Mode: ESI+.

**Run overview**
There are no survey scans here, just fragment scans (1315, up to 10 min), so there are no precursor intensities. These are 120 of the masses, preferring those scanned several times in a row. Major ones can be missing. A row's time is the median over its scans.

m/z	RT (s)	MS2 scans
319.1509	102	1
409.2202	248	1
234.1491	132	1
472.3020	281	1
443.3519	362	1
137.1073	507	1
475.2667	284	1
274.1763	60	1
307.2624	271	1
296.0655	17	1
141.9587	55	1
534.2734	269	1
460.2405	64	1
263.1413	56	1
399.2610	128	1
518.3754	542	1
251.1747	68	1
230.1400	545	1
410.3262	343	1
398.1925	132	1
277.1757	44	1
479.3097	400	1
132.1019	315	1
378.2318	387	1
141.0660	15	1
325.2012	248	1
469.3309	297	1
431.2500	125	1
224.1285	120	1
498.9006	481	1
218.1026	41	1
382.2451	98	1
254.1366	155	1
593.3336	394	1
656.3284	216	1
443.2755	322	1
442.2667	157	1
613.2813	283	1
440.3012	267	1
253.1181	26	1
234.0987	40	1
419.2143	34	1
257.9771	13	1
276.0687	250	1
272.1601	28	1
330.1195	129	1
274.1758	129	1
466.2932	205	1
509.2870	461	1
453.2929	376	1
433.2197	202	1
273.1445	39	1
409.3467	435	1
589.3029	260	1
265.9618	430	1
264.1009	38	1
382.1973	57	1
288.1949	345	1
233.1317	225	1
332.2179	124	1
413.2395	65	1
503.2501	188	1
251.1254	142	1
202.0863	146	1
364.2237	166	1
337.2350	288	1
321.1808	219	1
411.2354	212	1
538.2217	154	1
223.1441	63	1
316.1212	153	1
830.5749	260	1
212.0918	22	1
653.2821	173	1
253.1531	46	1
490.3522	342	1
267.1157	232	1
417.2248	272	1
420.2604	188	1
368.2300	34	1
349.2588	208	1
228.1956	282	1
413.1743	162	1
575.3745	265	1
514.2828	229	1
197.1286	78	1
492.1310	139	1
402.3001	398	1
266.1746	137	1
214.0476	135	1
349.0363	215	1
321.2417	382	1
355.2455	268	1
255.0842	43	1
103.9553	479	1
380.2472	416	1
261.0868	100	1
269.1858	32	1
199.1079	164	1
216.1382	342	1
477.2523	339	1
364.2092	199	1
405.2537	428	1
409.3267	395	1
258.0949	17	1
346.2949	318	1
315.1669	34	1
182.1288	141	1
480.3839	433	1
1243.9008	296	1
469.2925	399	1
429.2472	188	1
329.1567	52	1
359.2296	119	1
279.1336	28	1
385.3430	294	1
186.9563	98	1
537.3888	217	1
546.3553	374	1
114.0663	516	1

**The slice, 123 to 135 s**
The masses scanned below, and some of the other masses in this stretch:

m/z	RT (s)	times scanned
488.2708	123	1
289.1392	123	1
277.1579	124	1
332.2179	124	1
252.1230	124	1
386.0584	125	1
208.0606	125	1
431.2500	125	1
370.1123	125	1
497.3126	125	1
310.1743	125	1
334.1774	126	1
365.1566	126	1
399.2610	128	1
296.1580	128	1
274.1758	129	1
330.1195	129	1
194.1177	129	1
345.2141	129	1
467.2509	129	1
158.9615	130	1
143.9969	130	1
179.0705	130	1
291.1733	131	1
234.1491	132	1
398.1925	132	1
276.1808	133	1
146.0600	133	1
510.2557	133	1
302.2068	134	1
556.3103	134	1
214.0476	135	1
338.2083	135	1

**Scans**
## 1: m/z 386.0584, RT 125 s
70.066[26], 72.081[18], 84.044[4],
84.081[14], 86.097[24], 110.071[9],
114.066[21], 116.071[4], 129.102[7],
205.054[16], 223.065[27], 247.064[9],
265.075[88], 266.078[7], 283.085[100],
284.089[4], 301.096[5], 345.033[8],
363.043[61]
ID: Small ions: 86.097 C5H12N+, 84.081 C5H10N+, 72.081 C4H10N+, 70.066 C4H8N+.

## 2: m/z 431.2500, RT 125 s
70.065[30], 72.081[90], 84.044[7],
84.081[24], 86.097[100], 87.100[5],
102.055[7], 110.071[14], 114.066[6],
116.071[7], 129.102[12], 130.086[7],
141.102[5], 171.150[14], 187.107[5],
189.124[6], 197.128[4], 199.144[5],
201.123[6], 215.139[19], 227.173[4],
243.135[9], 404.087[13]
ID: Tentatively CCC(C)C(N)C(=O)NC(C)C(=O)NC(C(=O)NC(CCC(=O)O)C(=O)O)C(C)C or a related isomer (C19H34N4O7, [M+H]+). Confidence 0.51.
Peak assignments:
243.135 C11H19N2O4+
215.139 C10H19N2O3+
201.123 C9H17N2O3+
199.144 C10H19N2O2+
197.128 C10H17N2O2+
189.124 C8H17N2O3+
187.107 C8H15N2O3+
171.150 C9H19N2O+
141.102 C7H13N2O+
130.086 C6H12NO2+
129.102 C6H13N2O+
116.071 C5H10NO2+
114.066 C4H8N3O+
110.071 C5H8N3+
102.055 C4H8NO2+
86.097 C5H12N+
84.081 C5H10N+
84.044 C4H6NO+
72.081 C4H10N+
70.065 C4H8N+

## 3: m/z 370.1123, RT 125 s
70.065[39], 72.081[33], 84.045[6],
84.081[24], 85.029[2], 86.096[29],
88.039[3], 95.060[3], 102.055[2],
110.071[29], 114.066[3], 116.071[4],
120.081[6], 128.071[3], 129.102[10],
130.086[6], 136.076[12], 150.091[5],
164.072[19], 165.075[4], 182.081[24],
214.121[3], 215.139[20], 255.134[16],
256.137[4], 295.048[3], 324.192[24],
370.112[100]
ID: Ion formula probably C15H17N5NaO5+. This ion alone may not settle the call. Confidence 0.85.
Peak assignments:
370.112 precursor
214.121 C12H17NNaO+
182.081 C9H12NO3+
164.072 C9H10NO2+
150.091 C9H12NO+
136.076 C8H10NO+
130.086 C6H12NO2+
129.102 C6H13N2O+
128.071 C6H10NO2+
120.081 C8H10N+
116.071 C5H10NO2+
114.066 C4H8N3O+
110.071 C5H8N3+
102.055 C4H8NO2+
95.060 C5H7N2+
88.039 C3H6NO2+
86.096 C5H12N+
85.029 C4H5O2+
84.081 C5H10N+
84.045 C4H6NO+
72.081 C4H10N+
70.065 C4H8N+

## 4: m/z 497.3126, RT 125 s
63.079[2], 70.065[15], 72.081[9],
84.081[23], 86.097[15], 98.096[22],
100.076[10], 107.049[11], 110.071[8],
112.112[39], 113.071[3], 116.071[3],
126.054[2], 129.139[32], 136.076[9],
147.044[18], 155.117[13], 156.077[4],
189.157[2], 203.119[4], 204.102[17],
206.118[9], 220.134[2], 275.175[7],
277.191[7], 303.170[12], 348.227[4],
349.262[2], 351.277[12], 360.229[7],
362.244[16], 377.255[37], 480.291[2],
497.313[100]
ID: C28H41N4O4+; most likely C28H40N4O4 as [M+H]+. No structure assigned. Confidence 0.93.
Peak assignments:
497.313 precursor
377.255 C20H33N4O3+
362.244 C20H32N3O3+
360.229 C20H30N3O3+
351.277 C19H35N4O2+
349.262 C24H33N2+
348.227 C19H30N3O3+
303.170 C17H23N2O3+
277.191 C16H25N2O2+
275.175 C16H23N2O2+
220.134 C13H18NO2+
206.118 C12H16NO2+
204.102 C12H14NO2+
203.119 C12H15N2O+
156.077 C6H10N3O2+
155.117 C8H15N2O+
147.044 C9H7O2+
136.076 C8H10NO+
129.139 C7H17N2+
116.071 C5H10NO2+
113.071 C5H9N2O+
112.112 C7H14N+
110.071 C5H8N3+
107.049 C7H7O+
100.076 C5H10NO+
98.096 C6H12N+
86.097 C5H12N+
84.081 C5H10N+
72.081 C4H10N+
70.065 C4H8N+
Candidates for C28H40N4O4 [M+H]+, with the chance of each:
O=C1CC(c2ccc(O)cc2)NCCCNCCCCN(C(=O)CCc2ccc(O)cc2)CCCN1 (in silico) (0.20)
other (0.80)

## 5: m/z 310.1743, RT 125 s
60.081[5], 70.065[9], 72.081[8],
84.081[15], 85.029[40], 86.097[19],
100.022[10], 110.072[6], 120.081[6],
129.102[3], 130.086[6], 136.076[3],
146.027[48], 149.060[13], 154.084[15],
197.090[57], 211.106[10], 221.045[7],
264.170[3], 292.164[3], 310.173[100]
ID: C13H25N3NaO4+; most likely C13H25N3O4 as [M+Na]+. No structure assigned. Confidence 0.76.
Peak assignments:
310.173 precursor
292.164 C13H23N3NaO3+
211.106 C8H16N2NaO3+
197.090 C7H14N2NaO3+
154.084 C6H13NNaO2+
149.060 C9H9O2+
136.076 C8H10NO+
130.086 C6H12NO2+
129.102 C6H13N2O+
120.081 C8H10N+
110.072 C5H8N3+
86.097 C5H12N+
85.029 C4H5O2+
84.081 C5H10N+
72.081 C4H10N+
70.065 C4H8N+
60.081 C3H10N+

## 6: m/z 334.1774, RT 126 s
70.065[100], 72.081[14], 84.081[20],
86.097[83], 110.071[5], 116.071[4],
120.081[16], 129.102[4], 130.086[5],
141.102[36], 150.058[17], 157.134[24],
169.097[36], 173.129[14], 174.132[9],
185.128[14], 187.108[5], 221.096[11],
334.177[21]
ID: Ion formula probably C17H24N3O4+. Confidence 0.64.
Peak assignments:
334.177 precursor
221.096 C16H13O+
187.108 C8H15N2O3+
185.128 C9H17N2O2+
173.129 C8H17N2O2+
169.097 C8H13N2O2+
157.134 C8H17N2O+
141.102 C7H13N2O+
130.086 C6H12NO2+
129.102 C6H13N2O+
120.081 C8H10N+
116.071 C5H10NO2+
110.071 C5H8N3+
86.097 C5H12N+
84.081 C5H10N+
72.081 C4H10N+
70.065 C4H8N+

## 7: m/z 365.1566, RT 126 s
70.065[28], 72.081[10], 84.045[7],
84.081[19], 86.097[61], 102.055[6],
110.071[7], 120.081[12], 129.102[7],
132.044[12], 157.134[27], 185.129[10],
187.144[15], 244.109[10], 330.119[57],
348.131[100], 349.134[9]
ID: Composition C15H21N6O5+; not identified further. This scan alone may not settle the call. Confidence 0.92.
Peak assignments:
348.131 C15H18N5O5+
330.119 C15H16N5O4+
244.109 C13H14N3O2+
185.129 C9H17N2O2+
157.134 C8H17N2O+
132.044 C8H6NO+
129.102 C6H13N2O+
120.081 C8H10N+
110.071 C5H8N3+
102.055 C4H8NO2+
86.097 C5H12N+
84.081 C5H10N+
84.045 C4H6NO+
72.081 C4H10N+
70.065 C4H8N+

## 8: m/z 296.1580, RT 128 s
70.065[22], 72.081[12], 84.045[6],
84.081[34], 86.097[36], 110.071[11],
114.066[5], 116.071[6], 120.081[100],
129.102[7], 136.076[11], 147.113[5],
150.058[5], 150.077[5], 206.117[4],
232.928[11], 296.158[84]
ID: C12H23N3NaO4+; most likely C12H23N3O4 as [M+Na]+. No structure assigned. Confidence 0.92. Class: Carboxylic acids and derivatives. This ion alone may not settle the call.
Peak assignments:
296.158 precursor
206.117 C12H16NO2+
147.113 C6H15N2O2+
136.076 C8H10NO+
129.102 C6H13N2O+
120.081 C8H10N+
116.071 C5H10NO2+
114.066 C4H8N3O+
110.071 C5H8N3+
86.097 C5H12N+
84.081 C5H10N+
84.045 C4H6NO+
72.081 C4H10N+
70.065 C4H8N+

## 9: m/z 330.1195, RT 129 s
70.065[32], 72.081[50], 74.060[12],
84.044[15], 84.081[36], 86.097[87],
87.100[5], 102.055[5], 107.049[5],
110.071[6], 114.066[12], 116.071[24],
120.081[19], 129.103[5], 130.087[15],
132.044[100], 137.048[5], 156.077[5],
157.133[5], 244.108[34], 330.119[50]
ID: Small ions: 120.081 C8H10N+, 116.071 C5H10NO2+, 86.097 C5H12N+, 84.081 C5H10N+, 84.044 C4H6NO+, 74.060 C3H8NO+, 72.081 C4H10N+, 70.065 C4H8N+.

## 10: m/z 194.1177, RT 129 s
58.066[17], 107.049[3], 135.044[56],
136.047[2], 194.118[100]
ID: [M]+ of C11H16NO2; best candidate, uncertain: (4-carboxyphenyl)methyl-trimethylazanium, C[N+](C)(C)Cc1ccc(C(=O)O)cc1. Confidence 0.57.
Peak assignments:
194.118 precursor
135.044 C8H7O2+
107.049 C7H7O+
58.066 C3H8N+
Candidates for C11H16NO2 [M]+, with the chance of each:
(4-carboxyphenyl)methyl-trimethylazanium, C[N+](C)(C)Cc1ccc(C(=O)O)cc1 (0.57)
(3-carboxyphenyl)methyl-trimethylazanium, C[N+](C)(C)Cc1cccc(C(=O)O)c1 (0.06)
other (0.37)

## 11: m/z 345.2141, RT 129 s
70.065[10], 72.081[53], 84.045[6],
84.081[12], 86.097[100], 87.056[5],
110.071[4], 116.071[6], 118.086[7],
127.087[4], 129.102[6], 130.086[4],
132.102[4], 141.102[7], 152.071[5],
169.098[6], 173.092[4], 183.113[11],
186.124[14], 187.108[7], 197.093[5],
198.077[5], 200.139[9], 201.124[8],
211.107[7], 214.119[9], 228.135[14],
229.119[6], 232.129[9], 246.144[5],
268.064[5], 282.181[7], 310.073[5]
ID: Tentatively Ile-Asn-Val, CCC(C)C(N)C(=O)NC(CC(N)=O)C(=O)NC(C(=O)O)C(C)C or a related isomer (C15H28N4O5, [M+H]+). Confidence 0.52. Class: Polypeptides.
Peak assignments:
282.181 C14H24N3O3+
246.144 C10H20N3O4+
232.129 C9H18N3O4+
229.119 C10H17N2O4+
228.135 C10H18N3O3+
214.119 C9H16N3O3+
211.107 C10H15N2O3+
201.124 C9H17N2O3+
200.139 C9H18N3O2+
198.077 C9H12NO4+
197.093 C9H13N2O3+
187.108 C8H15N2O3+
186.124 C8H16N3O2+
183.113 C9H15N2O2+
173.092 C7H13N2O3+
169.098 C8H13N2O2+
152.071 C8H10NO2+
141.102 C7H13N2O+
132.102 C6H14NO2+
130.086 C6H12NO2+
129.102 C6H13N2O+
127.087 C6H11N2O+
118.086 C5H12NO2+
116.071 C5H10NO2+
110.071 C5H8N3+
87.056 C3H7N2O+
86.097 C5H12N+
84.081 C5H10N+
84.045 C4H6NO+
72.081 C4H10N+
70.065 C4H8N+
Candidates for C15H28N4O5 [M+H]+, with the chance of each:
Ile-Asn-Val, CCC(C)C(N)C(=O)NC(CC(N)=O)C(=O)NC(C(=O)O)C(C)C (0.38)
Leu-Asn-Val, CC(C)CC(N)C(=O)NC(CC(N)=O)C(=O)NC(C(=O)O)C(C)C (0.07)
other (0.55)

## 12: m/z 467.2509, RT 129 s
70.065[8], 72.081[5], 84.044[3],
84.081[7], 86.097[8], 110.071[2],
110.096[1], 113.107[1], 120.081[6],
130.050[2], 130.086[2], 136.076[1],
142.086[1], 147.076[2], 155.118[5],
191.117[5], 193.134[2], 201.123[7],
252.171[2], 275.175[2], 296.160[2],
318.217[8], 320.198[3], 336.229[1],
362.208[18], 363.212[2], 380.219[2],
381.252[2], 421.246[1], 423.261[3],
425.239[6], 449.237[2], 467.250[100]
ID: Ion formula probably C22H35N4O7+. Confidence 0.74.
Peak assignments:
467.250 precursor
449.237 C22H33N4O6+
425.239 C20H33N4O6+
423.261 C21H35N4O5+
421.246 C21H33N4O5+
380.219 C19H30N3O5+
362.208 C19H28N3O4+
336.229 C18H30N3O3+
320.198 C17H26N3O3+
318.217 C18H28N3O2+
296.160 C14H22N3O4+
275.175 C16H23N2O2+
252.171 C13H22N3O2+
201.123 C9H17N2O3+
193.134 C11H17N2O+
191.117 C11H15N2O+
155.118 C8H15N2O+
147.076 C5H11N2O3+
142.086 C7H12NO2+
136.076 C8H10NO+
130.086 C6H12NO2+
130.050 C5H8NO3+
120.081 C8H10N+
113.107 C6H13N2+
110.096 C7H12N+
110.071 C5H8N3+
86.097 C5H12N+
84.081 C5H10N+
84.044 C4H6NO+
72.081 C4H10N+
70.065 C4H8N+

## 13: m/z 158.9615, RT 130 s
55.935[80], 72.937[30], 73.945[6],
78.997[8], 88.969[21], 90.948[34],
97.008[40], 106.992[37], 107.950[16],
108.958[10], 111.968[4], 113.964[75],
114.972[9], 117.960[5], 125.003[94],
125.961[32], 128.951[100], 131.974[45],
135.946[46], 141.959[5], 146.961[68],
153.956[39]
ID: Likely salt cluster ion. Confidence 0.80.

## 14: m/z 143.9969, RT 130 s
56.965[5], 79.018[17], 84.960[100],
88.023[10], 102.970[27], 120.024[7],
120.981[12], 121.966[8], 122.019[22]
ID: Likely inorganic or metal-containing ion. This scan alone may not settle the call. Confidence 0.78.

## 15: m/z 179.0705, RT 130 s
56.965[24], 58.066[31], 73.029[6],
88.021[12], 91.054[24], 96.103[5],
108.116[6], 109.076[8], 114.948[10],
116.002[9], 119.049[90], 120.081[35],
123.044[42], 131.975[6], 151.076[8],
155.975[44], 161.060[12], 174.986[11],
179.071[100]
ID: Neutral losses: H2O to 161.060, C2H4O2 to 119.049. Small ions: 109.076 C6H9N2+, 91.054 C7H7+, 73.029 C3H5O2+, 58.066 C3H8N+.

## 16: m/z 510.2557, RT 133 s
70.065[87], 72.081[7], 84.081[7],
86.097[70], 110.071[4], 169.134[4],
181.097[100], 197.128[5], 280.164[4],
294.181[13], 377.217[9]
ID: Ion formula probably C23H36N5O8+. Confidence 0.51.
Peak assignments:
294.181 C15H24N3O3+
280.164 C14H22N3O3+
197.128 C10H17N2O2+
181.097 C9H13N2O2+
169.134 C9H17N2O+
110.071 C5H8N3+
86.097 C5H12N+
84.081 C5H10N+
72.081 C4H10N+
70.065 C4H8N+

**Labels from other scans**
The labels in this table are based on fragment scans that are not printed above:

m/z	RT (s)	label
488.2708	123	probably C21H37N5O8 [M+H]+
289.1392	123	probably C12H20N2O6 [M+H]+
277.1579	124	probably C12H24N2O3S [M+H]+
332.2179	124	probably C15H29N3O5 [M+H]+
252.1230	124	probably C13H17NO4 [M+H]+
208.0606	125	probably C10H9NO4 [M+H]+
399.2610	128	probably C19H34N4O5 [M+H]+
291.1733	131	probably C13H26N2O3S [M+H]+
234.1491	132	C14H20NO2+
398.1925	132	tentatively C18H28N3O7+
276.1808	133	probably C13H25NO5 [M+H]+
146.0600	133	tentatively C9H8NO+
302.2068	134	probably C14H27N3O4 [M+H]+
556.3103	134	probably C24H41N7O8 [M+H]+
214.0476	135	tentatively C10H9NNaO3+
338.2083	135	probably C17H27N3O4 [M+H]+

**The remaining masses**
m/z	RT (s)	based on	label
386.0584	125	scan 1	not assigned
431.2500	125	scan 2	tentatively CCC(C)C(N)C(=O)NC(C)C(=O)NC(C(=O)NC(CCC(=O)O)C(=O)O)C(C)C or an isomer, C19H34N4O7 [M+H]+
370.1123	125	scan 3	tentatively C15H17N5NaO5+
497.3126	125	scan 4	probably C28H40N4O4 [M+H]+
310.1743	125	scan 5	probably C13H25N3O4 [M+Na]+
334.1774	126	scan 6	tentatively C17H24N3O4+
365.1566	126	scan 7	probably C15H21N6O5+
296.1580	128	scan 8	probably C12H23N3O4 [M+Na]+
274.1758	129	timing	probably [M+H]+ of the molecule that gives 296.1580 (C12H23N3O4)
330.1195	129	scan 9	not assigned
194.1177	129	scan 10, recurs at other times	tentatively (4-carboxyphenyl)methyl-trimethylazanium, C11H16NO2 [M]+, usually a lab contaminant (perhaps background, or a peak's tail)
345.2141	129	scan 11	tentatively Ile-Asn-Val or an isomer, C15H28N4O5 [M+H]+
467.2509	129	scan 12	tentatively C22H35N4O7+
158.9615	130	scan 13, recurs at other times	probably a salt cluster ion (perhaps background, or a peak's tail)
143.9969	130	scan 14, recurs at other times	probably an inorganic or metal-containing ion (perhaps background, or a peak's tail)
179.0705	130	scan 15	not assigned
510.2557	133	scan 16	tentatively C23H36N5O8+

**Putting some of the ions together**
- At 128 s, 2 masses probably come from one molecule, C12H23N3O4: 296.1580 [M+Na]+ and 274.1758 [M+H]+.